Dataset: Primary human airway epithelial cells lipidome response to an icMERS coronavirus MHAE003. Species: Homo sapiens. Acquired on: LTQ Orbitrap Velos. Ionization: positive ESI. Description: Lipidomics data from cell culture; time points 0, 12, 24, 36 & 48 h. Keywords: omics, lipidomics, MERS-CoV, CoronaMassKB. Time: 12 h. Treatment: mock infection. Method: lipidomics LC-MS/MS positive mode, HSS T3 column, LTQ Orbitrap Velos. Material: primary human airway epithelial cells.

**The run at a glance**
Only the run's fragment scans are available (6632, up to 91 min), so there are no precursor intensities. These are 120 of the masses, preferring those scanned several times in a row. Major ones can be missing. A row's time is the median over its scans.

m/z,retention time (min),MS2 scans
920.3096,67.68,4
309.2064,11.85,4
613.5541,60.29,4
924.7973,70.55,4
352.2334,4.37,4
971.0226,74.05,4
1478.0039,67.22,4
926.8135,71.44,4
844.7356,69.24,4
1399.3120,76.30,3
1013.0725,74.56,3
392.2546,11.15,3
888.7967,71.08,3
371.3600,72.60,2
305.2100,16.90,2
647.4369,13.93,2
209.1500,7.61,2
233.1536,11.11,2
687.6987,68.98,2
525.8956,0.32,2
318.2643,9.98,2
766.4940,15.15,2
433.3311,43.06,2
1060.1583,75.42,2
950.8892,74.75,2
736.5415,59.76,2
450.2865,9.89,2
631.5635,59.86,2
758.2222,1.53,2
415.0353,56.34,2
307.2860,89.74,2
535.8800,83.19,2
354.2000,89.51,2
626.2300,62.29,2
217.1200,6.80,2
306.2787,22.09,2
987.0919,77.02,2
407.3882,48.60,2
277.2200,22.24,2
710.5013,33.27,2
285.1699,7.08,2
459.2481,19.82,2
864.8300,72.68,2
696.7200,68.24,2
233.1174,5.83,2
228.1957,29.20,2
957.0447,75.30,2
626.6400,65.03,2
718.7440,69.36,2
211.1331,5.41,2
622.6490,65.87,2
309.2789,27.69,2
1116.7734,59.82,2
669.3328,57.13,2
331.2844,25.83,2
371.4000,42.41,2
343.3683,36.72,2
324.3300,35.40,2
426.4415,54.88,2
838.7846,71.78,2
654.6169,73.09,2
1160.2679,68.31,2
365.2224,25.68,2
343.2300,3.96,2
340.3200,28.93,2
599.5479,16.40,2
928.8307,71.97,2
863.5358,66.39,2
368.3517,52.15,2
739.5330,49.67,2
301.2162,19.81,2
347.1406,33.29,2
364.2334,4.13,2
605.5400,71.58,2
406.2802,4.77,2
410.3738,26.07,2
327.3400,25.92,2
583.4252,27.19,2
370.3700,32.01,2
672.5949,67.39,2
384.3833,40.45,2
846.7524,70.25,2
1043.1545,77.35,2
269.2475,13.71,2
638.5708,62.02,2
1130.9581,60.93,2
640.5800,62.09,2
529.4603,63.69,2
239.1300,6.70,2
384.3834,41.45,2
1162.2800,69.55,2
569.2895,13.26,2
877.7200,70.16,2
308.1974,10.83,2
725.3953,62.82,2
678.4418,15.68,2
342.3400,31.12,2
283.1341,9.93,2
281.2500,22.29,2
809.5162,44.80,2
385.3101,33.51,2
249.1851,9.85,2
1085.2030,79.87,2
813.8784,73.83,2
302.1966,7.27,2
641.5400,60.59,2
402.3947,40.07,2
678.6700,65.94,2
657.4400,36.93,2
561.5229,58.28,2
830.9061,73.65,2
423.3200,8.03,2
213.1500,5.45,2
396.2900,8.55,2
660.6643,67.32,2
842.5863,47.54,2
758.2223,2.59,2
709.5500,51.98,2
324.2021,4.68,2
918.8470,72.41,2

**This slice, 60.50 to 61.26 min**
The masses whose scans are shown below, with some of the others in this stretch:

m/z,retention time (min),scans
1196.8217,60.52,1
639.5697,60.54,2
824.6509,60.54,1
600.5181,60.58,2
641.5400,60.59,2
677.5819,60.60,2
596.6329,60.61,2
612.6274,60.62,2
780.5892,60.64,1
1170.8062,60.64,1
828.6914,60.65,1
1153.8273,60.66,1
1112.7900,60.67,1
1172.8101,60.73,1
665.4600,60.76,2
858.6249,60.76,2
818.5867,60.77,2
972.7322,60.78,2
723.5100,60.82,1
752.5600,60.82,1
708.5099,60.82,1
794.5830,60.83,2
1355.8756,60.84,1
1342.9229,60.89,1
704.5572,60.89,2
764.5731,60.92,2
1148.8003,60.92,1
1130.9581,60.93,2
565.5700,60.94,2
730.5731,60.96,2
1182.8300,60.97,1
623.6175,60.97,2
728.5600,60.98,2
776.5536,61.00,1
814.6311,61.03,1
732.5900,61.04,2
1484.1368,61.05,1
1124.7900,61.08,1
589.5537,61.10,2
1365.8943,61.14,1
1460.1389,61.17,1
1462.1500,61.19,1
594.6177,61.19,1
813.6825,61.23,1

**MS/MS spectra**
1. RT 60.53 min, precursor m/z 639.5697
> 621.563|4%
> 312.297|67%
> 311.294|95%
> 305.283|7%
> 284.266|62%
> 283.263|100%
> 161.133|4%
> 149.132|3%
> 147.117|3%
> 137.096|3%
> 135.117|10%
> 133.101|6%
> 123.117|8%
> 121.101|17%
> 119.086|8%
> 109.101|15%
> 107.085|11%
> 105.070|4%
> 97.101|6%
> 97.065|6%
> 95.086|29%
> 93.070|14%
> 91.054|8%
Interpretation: Reads as inorganic or metal-containing ion. This scan alone may not settle the call. Estimated probability 0.78.

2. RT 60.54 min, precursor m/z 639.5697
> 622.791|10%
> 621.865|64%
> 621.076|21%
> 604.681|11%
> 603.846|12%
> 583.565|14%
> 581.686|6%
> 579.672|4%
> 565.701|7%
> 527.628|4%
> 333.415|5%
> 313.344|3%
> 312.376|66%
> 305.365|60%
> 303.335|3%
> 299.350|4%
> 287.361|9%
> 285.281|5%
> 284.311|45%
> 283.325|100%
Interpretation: Best ion formula, uncertain: C43H75O3+. This ion alone may not settle the call.

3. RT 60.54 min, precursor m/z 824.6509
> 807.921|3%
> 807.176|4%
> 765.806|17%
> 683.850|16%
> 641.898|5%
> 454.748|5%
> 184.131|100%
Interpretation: Best ion formula, uncertain: C48H91NO7P+. This scan alone may not settle the call. Some main peaks are unassigned, so the spectrum may be mixed.

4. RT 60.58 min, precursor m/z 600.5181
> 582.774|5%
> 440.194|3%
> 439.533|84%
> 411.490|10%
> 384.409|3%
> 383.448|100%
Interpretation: Composition C35H70NO6+; not identified further. This scan alone may not settle the call.

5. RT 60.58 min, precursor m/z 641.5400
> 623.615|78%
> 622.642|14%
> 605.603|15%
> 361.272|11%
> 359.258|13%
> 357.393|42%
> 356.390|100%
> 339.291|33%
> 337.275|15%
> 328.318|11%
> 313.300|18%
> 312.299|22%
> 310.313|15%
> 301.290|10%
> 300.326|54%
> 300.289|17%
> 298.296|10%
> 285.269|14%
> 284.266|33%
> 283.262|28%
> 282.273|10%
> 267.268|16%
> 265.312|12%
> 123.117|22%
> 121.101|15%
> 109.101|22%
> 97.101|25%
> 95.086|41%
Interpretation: Best ion formula, uncertain: C37H73N2O6+. This ion alone may not settle the call. Estimated probability 0.73.
Peaks: 95.086 = C7H11+; 97.101 = C7H13+; 109.101 = C8H13+; 121.101 = C9H13+; 123.117 = C9H15+; 267.268 = C18H35O+; 283.262 = C18H35O2+; 300.289 = C18H38NO2+; 300.326 = C19H42NO+; 301.290 = C22H37+; 337.275 = C21H37O3+; 339.291 = C21H39O3+; 356.390 = C23H50NO+; 361.272 = C18H37N2O5+

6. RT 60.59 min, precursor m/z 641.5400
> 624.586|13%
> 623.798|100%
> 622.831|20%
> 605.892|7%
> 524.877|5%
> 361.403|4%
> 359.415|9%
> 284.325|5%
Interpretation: Best ion formula, uncertain: C37H73N2O6+. This ion alone may not settle the call.

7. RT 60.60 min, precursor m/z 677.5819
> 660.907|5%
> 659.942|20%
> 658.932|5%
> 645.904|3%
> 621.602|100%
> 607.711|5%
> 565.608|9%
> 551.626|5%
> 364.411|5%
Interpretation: Best ion formula, uncertain: C41H77N2O5+. This ion alone may not settle the call. Some main peaks are unassigned, so the spectrum may be mixed.

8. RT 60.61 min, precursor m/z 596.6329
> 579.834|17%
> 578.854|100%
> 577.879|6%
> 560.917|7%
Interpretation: Best ion formula, uncertain: C39H82NO2+. This scan alone may not settle the call.

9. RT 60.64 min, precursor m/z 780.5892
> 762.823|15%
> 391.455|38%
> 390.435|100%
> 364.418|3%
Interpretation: Best ion formula, uncertain: C45H83NO7P+. Some main peaks are unassigned, so the spectrum may be mixed.

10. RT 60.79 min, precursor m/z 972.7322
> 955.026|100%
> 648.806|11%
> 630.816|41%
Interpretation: Composition C54H102NO13+; not identified further. This scan alone may not settle the call. Some main peaks are unassigned, so the spectrum may be mixed.

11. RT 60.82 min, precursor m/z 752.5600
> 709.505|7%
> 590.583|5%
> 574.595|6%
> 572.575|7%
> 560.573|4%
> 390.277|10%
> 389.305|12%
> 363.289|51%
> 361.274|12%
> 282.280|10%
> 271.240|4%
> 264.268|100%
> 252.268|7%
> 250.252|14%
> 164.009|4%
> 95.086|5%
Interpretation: Best ion formula, uncertain: C43H79NO7P+. Estimated probability 0.51.
Peaks: 95.086 = C7H11+; 250.252 = C17H32N+; 252.268 = C17H34N+; 264.268 = C18H34N+; 282.280 = C18H36NO+; 361.274 = C23H37O3+; 363.289 = C23H39O3+; 389.305 = C25H41O3+; 572.575 = C39H74NO+; 574.595 = C39H76NO+

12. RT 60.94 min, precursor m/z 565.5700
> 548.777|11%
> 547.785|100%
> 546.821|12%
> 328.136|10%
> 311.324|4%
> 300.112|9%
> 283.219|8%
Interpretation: Composition C36H73N2O2+; not identified further. This scan alone may not settle the call. Some main peaks are unassigned, so the spectrum may be mixed.

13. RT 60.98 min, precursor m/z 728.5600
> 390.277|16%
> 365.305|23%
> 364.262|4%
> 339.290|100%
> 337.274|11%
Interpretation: Best ion formula, uncertain: C41H79NO7P+. Estimated probability 0.64.
Peaks: 337.274 = C21H37O3+; 339.290 = C21H39O3+; 365.305 = C23H41O3+

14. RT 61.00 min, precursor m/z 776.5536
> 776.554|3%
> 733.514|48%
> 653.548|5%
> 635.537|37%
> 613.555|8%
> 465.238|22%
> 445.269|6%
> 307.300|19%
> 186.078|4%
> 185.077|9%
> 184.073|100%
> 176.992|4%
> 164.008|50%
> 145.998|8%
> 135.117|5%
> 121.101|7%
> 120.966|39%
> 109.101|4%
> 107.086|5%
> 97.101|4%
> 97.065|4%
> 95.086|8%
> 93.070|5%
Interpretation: Best ion formula, uncertain: C43H80NNaO7P+. Estimated probability 0.54.
Peaks: 93.070 = C7H9+; 95.086 = C7H11+; 97.065 = C6H9O+; 107.086 = C8H11+; 121.101 = C9H13+; 135.117 = C10H15+; 145.998 = C2H6NNaO3P+; 164.008 = C2H8NNaO4P+; 176.992 = C3H7NaO5P+; 307.300 = C21H39O+; 465.238 = C23H39NaO6P+; 635.537 = C41H72NaO3+; 733.514 = C41H75NaO7P+ (C2H5N lost); 776.554 = C43H80NNaO7P+ precursor

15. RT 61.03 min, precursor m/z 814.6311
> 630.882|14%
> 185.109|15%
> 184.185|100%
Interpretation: Best ion formula, uncertain: C46H89NO8P+. Some main peaks are unassigned, so the spectrum may be mixed.

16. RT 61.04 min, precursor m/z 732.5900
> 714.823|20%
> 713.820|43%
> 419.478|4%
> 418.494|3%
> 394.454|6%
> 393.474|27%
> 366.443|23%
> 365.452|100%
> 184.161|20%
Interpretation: Composition C41H83NO7P+; not identified further. This scan alone may not settle the call. Some main peaks are unassigned, so the spectrum may be mixed.

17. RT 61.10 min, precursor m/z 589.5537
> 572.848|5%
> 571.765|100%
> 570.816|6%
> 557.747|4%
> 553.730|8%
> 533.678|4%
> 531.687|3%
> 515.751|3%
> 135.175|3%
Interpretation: Composition C39H73O3+; not identified further. This scan alone may not settle the call.

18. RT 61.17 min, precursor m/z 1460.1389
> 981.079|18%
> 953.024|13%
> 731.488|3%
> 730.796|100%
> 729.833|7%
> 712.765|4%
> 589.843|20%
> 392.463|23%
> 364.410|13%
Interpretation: Best ion formula, uncertain: C82H161N2O14P2+. This ion alone may not settle the call. Some main peaks are unassigned, so the spectrum may be mixed.

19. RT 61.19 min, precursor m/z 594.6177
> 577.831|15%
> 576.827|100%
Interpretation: Best ion formula, uncertain: C39H80NO2+.

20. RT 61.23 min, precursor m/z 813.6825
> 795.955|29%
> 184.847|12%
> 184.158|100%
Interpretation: Ion C47H94N2O6P+, likely [M+H]+ of C47H93N2O6P; structure open. This scan alone may not settle the call. Estimated probability 0.76.

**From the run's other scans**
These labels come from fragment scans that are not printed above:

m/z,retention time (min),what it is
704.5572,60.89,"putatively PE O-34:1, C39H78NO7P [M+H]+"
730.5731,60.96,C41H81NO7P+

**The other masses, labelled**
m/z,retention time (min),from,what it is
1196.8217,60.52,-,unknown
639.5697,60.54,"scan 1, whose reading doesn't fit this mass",unknown
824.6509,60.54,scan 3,tentatively C48H91NO7P+ (the spectrum may be mixed)
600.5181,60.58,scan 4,probably C35H70NO6+
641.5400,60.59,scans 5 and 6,tentatively C37H73N2O6+
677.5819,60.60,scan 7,tentatively C41H77N2O5+ (the spectrum may be mixed)
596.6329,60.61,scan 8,tentatively C39H82NO2+
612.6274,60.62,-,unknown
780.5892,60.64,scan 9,tentatively C45H83NO7P+ (the spectrum may be mixed)
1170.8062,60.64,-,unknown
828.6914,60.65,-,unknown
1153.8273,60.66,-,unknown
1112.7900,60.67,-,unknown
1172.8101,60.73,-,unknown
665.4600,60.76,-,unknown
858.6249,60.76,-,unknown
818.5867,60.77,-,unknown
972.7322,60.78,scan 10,probably C54H102NO13+ (the spectrum may be mixed)
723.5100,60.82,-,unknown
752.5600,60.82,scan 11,tentatively C43H79NO7P+
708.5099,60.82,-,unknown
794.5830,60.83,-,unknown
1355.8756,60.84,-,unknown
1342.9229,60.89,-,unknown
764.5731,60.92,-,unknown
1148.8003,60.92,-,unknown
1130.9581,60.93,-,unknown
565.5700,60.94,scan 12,probably C36H73N2O2+ (the spectrum may be mixed)
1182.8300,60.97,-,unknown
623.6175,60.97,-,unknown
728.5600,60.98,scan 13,tentatively C41H79NO7P+
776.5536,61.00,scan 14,tentatively C43H80NNaO7P+
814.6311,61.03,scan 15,tentatively C46H89NO8P+ (the spectrum may be mixed)
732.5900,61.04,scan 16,probably C41H83NO7P+ (the spectrum may be mixed)
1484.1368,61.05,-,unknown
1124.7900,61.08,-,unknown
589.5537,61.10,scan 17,probably C39H73O3+
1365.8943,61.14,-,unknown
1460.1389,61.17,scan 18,tentatively C82H161N2O14P2+ (the spectrum may be mixed)
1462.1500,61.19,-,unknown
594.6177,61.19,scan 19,tentatively C39H80NO2+
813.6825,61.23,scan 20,probably C47H93N2O6P [M+H]+